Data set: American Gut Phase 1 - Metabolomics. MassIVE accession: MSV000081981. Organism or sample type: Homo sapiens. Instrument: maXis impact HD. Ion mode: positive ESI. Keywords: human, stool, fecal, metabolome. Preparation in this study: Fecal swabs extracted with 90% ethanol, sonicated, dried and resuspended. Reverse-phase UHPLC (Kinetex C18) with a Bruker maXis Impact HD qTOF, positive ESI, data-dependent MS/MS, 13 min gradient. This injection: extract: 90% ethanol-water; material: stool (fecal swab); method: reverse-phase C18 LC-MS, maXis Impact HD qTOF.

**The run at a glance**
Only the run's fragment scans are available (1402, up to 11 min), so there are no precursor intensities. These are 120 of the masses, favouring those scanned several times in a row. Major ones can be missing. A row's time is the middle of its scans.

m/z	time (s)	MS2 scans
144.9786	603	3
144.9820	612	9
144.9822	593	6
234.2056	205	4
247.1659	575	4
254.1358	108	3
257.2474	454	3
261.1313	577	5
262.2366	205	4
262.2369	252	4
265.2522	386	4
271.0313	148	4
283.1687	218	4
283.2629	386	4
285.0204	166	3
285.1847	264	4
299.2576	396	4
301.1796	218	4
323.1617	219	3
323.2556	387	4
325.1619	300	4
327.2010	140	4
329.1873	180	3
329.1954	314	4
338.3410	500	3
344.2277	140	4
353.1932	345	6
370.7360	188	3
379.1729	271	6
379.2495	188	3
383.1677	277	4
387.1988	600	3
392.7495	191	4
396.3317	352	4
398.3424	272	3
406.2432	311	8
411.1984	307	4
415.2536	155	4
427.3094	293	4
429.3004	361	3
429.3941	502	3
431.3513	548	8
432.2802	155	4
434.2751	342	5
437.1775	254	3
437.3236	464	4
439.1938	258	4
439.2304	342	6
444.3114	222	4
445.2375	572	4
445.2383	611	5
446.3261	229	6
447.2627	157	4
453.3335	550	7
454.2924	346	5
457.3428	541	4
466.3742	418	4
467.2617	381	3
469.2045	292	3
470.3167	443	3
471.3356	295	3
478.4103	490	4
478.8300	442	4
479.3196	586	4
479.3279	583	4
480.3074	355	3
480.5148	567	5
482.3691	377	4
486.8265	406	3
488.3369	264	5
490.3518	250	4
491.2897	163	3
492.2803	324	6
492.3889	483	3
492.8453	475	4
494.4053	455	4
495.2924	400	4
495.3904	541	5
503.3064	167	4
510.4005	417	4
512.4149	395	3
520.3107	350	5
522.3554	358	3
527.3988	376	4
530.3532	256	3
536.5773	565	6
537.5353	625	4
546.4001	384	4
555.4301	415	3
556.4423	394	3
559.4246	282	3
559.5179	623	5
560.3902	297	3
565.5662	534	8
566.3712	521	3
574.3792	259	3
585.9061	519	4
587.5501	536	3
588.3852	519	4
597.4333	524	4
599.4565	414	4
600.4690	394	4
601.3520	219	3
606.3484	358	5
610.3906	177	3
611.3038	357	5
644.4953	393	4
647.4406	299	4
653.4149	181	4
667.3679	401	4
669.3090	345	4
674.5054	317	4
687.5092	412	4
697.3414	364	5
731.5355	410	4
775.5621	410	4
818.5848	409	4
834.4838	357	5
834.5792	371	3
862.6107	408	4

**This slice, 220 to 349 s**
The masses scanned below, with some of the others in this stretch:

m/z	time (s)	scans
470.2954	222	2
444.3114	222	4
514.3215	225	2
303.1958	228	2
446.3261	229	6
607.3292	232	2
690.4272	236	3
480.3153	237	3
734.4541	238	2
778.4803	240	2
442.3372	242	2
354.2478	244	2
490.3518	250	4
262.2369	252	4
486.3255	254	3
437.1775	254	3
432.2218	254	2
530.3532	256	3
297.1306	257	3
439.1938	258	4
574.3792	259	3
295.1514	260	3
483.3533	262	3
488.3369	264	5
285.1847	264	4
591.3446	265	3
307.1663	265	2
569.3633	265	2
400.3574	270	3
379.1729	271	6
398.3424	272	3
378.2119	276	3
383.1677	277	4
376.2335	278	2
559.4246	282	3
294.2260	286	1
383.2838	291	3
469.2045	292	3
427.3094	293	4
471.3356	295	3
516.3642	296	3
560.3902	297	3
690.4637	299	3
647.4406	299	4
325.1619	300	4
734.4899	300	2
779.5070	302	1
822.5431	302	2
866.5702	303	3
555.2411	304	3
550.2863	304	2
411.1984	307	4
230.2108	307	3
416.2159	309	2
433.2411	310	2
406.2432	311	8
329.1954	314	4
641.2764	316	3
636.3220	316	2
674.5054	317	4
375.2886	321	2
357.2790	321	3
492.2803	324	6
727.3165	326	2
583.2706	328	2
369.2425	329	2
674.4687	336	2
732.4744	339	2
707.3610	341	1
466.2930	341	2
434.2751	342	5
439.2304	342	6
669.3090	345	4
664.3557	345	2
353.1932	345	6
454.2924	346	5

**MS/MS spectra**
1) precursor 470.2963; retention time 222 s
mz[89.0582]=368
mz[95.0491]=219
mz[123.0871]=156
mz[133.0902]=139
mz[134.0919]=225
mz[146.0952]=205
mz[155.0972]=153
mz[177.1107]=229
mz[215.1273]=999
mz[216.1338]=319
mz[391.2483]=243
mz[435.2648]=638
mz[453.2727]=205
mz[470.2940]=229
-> Ion formula C21H44NO10+; adduct and structure open. A better scan would help confirm this.

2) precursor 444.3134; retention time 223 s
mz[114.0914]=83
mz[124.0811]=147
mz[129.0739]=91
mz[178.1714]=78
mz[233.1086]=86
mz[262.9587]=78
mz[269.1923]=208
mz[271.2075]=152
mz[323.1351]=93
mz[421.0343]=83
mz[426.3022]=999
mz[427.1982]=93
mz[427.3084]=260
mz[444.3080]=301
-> Best ion formula, uncertain: C27H42NO4+. A better scan would help confirm this.

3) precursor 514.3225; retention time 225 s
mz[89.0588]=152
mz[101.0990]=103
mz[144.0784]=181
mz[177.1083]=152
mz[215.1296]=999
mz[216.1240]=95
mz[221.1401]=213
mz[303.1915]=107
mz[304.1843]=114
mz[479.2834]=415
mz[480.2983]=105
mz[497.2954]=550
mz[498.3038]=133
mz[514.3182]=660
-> Best ion formula, uncertain: C23H48NO11+. A better scan would help confirm this.
Peak formulas, by exact mass:
- 89.0588: C4H9O2+
- 215.1296: C14H17NO+•
- 221.1401: C13H19NO2+•
- 479.2834: C23H43O10+ loss of H2O + NH3
- 497.2954: C23H45O11+ loss of NH3
- 514.3182: C23H48NO11+ (precursor)

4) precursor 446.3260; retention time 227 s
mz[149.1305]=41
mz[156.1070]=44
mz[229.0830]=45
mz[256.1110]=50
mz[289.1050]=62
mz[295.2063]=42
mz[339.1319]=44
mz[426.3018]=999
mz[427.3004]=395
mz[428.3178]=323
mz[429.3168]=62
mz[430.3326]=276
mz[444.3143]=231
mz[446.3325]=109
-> Best ion formula, uncertain: C27H44NO4+.

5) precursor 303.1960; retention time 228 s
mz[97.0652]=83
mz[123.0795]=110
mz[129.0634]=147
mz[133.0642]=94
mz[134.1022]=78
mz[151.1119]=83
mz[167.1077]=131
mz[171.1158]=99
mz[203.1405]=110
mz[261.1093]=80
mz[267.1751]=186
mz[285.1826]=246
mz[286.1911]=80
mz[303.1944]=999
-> Best ion formula, uncertain: C19H27O3+.

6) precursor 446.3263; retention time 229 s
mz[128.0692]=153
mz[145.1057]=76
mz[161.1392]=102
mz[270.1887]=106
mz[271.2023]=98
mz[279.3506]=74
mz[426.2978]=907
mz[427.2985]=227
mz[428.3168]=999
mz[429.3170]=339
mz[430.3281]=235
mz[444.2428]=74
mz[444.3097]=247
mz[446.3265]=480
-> Ion formula C27H44NO4+; adduct and structure open. A better scan would help confirm this.

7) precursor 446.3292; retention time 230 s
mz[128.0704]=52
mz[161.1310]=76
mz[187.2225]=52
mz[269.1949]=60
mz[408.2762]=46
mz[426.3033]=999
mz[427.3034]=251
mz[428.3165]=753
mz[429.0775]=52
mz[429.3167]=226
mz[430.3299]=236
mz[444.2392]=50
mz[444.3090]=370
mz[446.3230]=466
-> Best ion formula, uncertain: C27H44NO4+. A better scan would help confirm this.

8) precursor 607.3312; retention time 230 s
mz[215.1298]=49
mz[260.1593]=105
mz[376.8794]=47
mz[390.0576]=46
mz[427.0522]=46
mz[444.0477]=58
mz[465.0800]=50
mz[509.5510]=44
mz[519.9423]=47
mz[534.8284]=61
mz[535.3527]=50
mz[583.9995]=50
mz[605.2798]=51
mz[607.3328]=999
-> Best ion formula, uncertain: C29H51O13+. A better scan would help confirm this.

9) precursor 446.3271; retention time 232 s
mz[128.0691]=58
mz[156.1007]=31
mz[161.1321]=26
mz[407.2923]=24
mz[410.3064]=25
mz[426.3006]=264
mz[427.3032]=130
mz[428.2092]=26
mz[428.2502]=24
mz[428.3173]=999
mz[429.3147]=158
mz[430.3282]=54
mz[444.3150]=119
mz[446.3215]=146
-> Ion formula C27H44NO4+; adduct and structure open. A better scan would help confirm this.
Peak formulas, by exact mass:
- 428.3173: C27H42NO3+ loss of H2O

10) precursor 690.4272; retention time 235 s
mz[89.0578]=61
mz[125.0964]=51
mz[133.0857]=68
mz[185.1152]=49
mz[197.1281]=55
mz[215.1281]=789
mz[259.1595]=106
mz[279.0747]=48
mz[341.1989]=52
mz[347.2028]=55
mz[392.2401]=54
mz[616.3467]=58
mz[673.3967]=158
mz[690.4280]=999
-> Likely formula C31H60O15 ([M+NH4]+, ion C31H64NO15+). A better scan would help confirm this.
Chance of each structure for C31H60O15 [M+NH4]+:
- O=C(O)CCCCCCCC(=O)OCCOCCOCCOCCOCCOCCOCCOCCOCCOCCOCCO (in silico) 0.14
- other 0.86
Peak formulas, by exact mass:
- 125.0964: C8H13O+
- 133.0857: C6H13O3+
- 215.1281: C11H19O4+
- 673.3967: C31H61O15+ loss of NH3
- 690.4280: C31H64NO15+ (precursor)

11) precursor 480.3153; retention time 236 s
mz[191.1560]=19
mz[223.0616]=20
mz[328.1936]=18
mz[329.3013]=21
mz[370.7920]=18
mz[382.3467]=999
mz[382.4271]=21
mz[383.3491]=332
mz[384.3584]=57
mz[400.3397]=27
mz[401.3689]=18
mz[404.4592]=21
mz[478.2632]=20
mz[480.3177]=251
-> Best ion formula, uncertain: C27H46NO4S+. Class: Steroids and steroid derivatives.
Peak formulas, by exact mass:
- 382.3467: C27H44N+ loss of H2O4S
- 480.3177: C27H46NO4S+ (precursor)

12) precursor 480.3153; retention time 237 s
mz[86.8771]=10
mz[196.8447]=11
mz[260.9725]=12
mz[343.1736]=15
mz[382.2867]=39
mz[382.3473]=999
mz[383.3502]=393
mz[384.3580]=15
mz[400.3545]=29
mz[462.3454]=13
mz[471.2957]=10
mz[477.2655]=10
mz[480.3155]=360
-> Likely formula C27H45NO4S ([M+H]+, ion C27H46NO4S+). Class: Steroids and steroid derivatives.
Peak formulas, by exact mass:
- 382.3473: C27H44N+ loss of H2O4S
- 480.3155: C27H46NO4S+ (precursor)

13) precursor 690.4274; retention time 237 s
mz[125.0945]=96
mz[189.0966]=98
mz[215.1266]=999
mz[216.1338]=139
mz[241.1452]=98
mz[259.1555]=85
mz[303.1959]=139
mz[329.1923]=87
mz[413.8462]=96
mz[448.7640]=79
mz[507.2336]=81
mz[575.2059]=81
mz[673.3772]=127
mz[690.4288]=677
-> Likely formula C31H60O15 ([M+NH4]+, ion C31H64NO15+). A better scan would help confirm this.
Chance of each structure for C31H60O15 [M+NH4]+:
- O=C(O)CCCCCCCC(=O)OCCOCCOCCOCCOCCOCCOCCOCCOCCOCCOCCO (in silico) 0.16
- other 0.84
Peak formulas, by exact mass:
- 215.1266: C11H19O4+
- 303.1959: C19H27O3+
- 690.4288: C31H64NO15+ (precursor)

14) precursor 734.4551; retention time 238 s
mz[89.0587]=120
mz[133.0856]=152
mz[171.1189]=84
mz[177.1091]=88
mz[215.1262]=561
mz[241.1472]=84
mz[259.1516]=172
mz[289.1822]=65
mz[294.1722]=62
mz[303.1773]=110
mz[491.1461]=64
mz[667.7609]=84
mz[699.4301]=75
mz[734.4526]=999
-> Ion formula C33H68NO16+; adduct and structure open. A better scan would help confirm this.

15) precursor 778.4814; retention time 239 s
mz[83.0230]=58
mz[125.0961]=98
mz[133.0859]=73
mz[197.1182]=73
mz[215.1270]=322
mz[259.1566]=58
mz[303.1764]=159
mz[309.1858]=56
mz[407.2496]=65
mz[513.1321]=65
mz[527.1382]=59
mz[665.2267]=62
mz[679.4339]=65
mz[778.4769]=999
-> Ion formula C35H72NO17+; adduct and structure open. A better scan would help confirm this.

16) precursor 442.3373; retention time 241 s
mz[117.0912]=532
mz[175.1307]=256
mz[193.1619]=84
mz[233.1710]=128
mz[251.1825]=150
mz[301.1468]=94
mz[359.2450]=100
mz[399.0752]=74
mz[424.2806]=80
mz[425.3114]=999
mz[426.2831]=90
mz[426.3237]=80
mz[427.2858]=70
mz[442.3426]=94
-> [M+NH4]+ of C21H44O8; a weak lead is PPG (7), CC(O)COC(C)COC(C)COC(C)COC(C)COC(C)COC(C)CO or something close to it.
Chance of each structure for C21H44O8 [M+NH4]+:
- PPG (7), CC(O)COC(C)COC(C)COC(C)COC(C)COC(C)COC(C)CO 0.41
- other 0.59
Peak formulas, by exact mass:
- 117.0912: C6H13O2+
- 425.3114: C21H45O8+ loss of NH3

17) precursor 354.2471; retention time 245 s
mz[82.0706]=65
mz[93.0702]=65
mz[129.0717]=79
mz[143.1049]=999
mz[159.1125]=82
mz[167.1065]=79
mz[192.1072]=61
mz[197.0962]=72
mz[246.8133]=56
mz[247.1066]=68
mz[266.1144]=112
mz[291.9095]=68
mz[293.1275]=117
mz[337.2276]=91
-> Ion formula C16H36NO7+; adduct and structure open. A better scan would help confirm this. Some main peaks are unassigned, so the spectrum may be mixed.

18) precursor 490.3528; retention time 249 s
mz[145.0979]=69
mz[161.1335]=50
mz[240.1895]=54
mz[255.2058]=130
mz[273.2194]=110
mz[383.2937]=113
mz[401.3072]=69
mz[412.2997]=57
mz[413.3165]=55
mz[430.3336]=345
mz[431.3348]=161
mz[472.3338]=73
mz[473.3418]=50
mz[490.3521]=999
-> Best ion formula, uncertain: C29H48NO5+.

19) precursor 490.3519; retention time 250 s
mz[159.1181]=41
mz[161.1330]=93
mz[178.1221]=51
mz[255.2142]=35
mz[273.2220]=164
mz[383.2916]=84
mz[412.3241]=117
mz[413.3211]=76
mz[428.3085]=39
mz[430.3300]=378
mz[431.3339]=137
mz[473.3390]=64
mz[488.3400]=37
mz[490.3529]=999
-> Ion formula C29H48NO5+; adduct and structure open. A better scan would help confirm this.
Peak formulas, by exact mass:
- 161.1330: C12H17+
- 178.1221: C11H16NO+
- 273.2220: C19H29O+
- 383.2916: C26H39O2+
- 430.3300: C27H44NO3+ loss of C2H4O2
- 490.3529: C29H48NO5+ (precursor)

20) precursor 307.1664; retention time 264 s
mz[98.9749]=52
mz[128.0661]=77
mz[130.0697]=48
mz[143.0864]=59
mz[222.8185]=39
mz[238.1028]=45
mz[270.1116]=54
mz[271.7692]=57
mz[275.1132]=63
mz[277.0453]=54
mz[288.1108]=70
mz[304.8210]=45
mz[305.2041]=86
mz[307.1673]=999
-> Ion formula C19H24NaO2+; adduct and structure open. This ion alone may not settle the call.

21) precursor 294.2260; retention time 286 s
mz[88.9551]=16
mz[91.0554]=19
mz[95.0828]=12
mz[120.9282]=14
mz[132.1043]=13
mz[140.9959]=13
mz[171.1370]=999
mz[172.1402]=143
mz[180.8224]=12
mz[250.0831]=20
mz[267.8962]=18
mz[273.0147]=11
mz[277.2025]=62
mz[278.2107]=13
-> Ion formula C14H32NO5+; adduct and structure open. Some main peaks are unassigned, so the spectrum may be mixed.

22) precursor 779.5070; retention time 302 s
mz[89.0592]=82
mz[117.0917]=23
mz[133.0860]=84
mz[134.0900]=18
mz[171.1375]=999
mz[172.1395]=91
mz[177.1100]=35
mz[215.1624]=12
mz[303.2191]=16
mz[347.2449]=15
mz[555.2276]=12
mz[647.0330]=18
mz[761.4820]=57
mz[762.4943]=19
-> Small ions: 133.0860 C6H13O3+, 89.0592 C4H9O2+.

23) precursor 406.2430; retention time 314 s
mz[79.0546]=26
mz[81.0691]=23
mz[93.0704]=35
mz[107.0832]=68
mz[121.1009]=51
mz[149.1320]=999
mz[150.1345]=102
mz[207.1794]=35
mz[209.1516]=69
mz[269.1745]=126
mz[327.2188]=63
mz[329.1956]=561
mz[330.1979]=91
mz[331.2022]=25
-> Likely formula C19H32O8 ([M+NH4]+, ion C19H36NO8+).
Peak formulas, by exact mass:
- 121.1009: C9H13+
- 149.1320: C11H17+
- 269.1745: C15H25O4+
- 329.1956: C17H29O6+ loss of C2H7NO2

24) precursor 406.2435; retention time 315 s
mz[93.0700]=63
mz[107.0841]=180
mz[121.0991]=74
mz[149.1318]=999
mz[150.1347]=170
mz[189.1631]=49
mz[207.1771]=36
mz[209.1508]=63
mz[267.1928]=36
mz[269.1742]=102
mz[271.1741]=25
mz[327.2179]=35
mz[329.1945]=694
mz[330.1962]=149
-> Likely formula C19H32O8 ([M+NH4]+, ion C19H36NO8+). Class: Carboxylic acids and derivatives.
Peak formulas, by exact mass:
- 93.0700: C7H9+
- 149.1318: C11H17+
- 189.1631: C14H21+
- 269.1742: C15H25O4+
- 329.1945: C17H29O6+ loss of C2H7NO2

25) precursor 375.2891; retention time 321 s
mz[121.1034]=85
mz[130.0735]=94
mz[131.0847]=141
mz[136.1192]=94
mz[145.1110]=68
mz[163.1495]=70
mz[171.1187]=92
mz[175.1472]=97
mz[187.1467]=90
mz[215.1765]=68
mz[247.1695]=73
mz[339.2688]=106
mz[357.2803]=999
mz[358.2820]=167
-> Ion formula C24H39O3+; adduct and structure open. Class: Steroids and steroid derivatives.
Peak formulas, by exact mass:
- 131.0847: C10H11+
- 175.1472: C13H19+
- 187.1467: C14H19+
- 247.1695: C16H23O2+
- 339.2688: C24H35O+ loss of 2 H2O
- 357.2803: C24H37O2+ loss of H2O

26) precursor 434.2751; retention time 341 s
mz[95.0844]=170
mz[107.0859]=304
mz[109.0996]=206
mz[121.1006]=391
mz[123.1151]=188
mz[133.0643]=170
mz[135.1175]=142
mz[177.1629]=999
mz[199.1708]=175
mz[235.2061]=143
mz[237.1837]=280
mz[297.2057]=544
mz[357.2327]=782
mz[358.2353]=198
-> Likely formula C21H36O8 ([M+NH4]+, ion C21H40NO8+).
Chance of each structure for C21H36O8 [M+NH4]+:
- [7-acetyloxy-4,4-bis(3-acetyloxypropyl)heptyl] acetate, CC(=O)OCCCC(CCCOC(C)=O)(CCCOC(C)=O)CCCOC(C)=O 0.07
- [(2S,3S,4R)-2,3,4-triacetyloxytridecyl] acetate, CCCCCCCCCC(OC(C)=O)C(OC(C)=O)C(COC(C)=O)OC(C)=O 0.05
- other 0.88
Peak formulas, by exact mass:
- 95.0844: C7H11+
- 107.0859: C8H11+
- 121.1006: C9H13+
- 133.0643: C9H9O+
- 135.1175: C10H15+
- 177.1629: C13H21+
- 235.2061: C16H27O+
- 237.1837: C15H25O2+
- 297.2057: C17H29O4+

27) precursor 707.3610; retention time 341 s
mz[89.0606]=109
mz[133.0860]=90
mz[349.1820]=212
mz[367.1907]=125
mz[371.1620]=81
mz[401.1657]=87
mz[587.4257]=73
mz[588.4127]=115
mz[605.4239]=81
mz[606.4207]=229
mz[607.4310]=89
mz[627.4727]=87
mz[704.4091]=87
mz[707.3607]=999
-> Small ions: 133.0860 C6H13O3+. Possible markers: 133.0860 (polyethylene glycol unit).

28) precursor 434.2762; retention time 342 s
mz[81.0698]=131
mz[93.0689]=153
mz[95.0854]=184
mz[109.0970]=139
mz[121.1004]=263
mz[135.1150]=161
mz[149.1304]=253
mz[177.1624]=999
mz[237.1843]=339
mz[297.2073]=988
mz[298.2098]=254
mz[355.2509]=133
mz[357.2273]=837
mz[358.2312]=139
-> Ion formula C21H40NO8+; adduct and structure open. Class: Carboxylic acids and derivatives.
Peak formulas, by exact mass:
- 81.0698: C6H9+
- 93.0689: C7H9+
- 95.0854: C7H11+
- 121.1004: C9H13+
- 177.1624: C13H21+
- 237.1843: C15H25O2+
- 357.2273: C19H33O6+ loss of C2H7NO2

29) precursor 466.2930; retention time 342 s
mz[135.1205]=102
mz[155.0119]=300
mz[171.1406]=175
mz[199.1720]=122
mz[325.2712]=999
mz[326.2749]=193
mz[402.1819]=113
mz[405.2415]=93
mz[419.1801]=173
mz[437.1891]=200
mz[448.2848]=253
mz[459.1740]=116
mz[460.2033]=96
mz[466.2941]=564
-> Lipid: LPE 17:1 (C22H44NO7P, [M+H]+).
Peak formulas, by exact mass:
- 325.2712: C20H37O3+
- 405.2415: C20H38O6P+ loss of C2H7NO
- 466.2941: C22H45NO7P+ (precursor)

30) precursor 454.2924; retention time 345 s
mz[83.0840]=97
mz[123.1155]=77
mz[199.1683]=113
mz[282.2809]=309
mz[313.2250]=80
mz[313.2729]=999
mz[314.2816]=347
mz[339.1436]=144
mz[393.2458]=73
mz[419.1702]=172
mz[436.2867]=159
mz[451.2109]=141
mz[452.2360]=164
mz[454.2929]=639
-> lysophosphatidylethanolamine; LPE 16:0; C21H44NO7P; [M+H]+.
Peak formulas, by exact mass:
- 199.1683: C12H23O2+
- 313.2729: C19H37O3+
- 454.2929: C21H45NO7P+ (precursor)

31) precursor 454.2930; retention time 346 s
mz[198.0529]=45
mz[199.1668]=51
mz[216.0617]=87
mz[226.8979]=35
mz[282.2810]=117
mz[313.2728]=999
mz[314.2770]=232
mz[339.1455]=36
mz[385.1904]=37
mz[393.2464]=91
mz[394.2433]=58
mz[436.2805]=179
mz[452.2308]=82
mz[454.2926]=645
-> Level 3: LPE 16:0 | C21H44NO7P | [M+H]+.
Peak formulas, by exact mass:
- 198.0529: C5H13NO5P+
- 216.0617: C5H15NO6P+
- 313.2728: C19H37O3+
- 436.2805: C21H43NO6P+ loss of H2O
- 454.2926: C21H45NO7P+ (precursor)

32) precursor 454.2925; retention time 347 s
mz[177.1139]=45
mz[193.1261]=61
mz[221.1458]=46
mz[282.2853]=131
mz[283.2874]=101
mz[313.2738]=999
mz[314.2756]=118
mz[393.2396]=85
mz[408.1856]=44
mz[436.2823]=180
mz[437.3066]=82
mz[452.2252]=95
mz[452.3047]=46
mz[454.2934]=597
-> Fragments are those of a lysophosphatidylethanolamine. Mass fits LPE 16:0, C21H44NO7P, as [M+H]+. Branching and the place of the chain on the backbone are not determined.
Peak formulas, by exact mass:
- 313.2738: C19H37O3+
- 393.2396: C19H38O6P+ loss of C2H7NO
- 436.2823: C21H43NO6P+ loss of H2O
- 454.2934: C21H45NO7P+ (precursor)

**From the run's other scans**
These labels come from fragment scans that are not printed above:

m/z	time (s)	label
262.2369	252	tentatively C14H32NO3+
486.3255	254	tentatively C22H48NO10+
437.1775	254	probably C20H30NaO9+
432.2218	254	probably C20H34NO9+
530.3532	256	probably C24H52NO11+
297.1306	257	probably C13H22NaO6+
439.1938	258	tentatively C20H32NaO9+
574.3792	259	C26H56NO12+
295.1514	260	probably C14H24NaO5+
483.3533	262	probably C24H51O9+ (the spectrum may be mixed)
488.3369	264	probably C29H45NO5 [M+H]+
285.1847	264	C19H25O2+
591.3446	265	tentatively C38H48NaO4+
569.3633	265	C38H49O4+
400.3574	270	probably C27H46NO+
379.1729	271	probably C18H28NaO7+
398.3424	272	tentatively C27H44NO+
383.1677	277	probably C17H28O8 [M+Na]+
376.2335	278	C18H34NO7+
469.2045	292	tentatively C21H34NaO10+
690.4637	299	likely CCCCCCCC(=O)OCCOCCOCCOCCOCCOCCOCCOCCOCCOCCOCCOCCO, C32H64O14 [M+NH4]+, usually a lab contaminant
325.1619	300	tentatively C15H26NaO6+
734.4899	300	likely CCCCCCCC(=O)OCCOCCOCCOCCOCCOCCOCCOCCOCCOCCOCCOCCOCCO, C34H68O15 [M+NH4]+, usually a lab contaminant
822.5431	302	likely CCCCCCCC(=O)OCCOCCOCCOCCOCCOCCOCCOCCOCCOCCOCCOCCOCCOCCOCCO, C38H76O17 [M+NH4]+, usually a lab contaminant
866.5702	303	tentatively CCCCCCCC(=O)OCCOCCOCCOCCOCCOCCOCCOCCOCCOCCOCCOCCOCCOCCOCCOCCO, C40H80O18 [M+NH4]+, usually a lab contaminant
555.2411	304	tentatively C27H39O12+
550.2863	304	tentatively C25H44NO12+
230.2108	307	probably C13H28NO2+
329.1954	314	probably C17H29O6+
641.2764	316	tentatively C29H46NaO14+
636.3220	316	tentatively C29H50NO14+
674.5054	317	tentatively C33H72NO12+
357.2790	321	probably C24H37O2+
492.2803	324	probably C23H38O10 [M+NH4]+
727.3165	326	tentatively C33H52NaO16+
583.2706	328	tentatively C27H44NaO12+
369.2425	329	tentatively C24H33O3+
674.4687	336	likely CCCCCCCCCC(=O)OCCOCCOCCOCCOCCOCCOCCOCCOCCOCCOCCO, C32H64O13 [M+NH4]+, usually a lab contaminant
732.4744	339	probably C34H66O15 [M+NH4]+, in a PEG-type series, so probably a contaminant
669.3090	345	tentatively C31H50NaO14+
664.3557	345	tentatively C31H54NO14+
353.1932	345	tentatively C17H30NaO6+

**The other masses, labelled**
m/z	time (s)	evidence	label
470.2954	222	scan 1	probably C21H44NO10+
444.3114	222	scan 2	tentatively C27H42NO4+
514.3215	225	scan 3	tentatively C23H48NO11+
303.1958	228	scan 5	tentatively C19H27O3+
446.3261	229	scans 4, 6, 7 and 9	tentatively C27H44NO4+
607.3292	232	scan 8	tentatively C29H51O13+
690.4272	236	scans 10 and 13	probably C31H60O15 [M+NH4]+
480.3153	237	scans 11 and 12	probably C27H45NO4S [M+H]+
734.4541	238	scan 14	probably C33H68NO16+
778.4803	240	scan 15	probably C35H72NO17+
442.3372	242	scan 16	tentatively PPG (7) or an isomer, C21H44O8 [M+NH4]+, usually a lab contaminant
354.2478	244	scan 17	probably C16H36NO7+ (the spectrum may be mixed)
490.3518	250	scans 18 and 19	tentatively C29H48NO5+
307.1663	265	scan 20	probably C19H24NaO2+
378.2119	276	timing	probably [M+NH4]+ of the molecule that gives 383.1677 (C17H28O8)
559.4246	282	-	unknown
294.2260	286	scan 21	probably C14H32NO5+ (the spectrum may be mixed)
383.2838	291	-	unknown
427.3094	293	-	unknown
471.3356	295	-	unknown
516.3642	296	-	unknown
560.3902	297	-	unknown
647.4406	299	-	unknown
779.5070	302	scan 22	unknown
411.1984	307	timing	probably [M+Na]+ of the molecule that gives 406.2432 (C19H32O8)
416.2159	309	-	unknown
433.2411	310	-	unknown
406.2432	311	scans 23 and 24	probably C19H32O8 [M+NH4]+
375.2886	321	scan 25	C24H39O3+
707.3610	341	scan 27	unknown
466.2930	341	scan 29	LPE 17:1, C22H44NO7P [M+H]+
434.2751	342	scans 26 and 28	probably C21H36O8 [M+NH4]+
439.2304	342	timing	probably [M+Na]+ of the molecule that gives 434.2751 (C21H36O8)
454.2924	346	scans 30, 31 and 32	LPE 16:0, C21H44NO7P [M+H]+

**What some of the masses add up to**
- At 277 s, 2 masses probably come from one molecule, C17H28O8: 383.1677 [M+Na]+ and 378.2119 [M+NH4]+.
- At 311 s, 2 masses probably come from one molecule, C19H32O8: 406.2432 [M+NH4]+ and 411.1984 [M+Na]+.
- At 342 s, 2 masses probably come from one molecule, C21H36O8: 434.2751 [M+NH4]+ and 439.2304 [M+Na]+.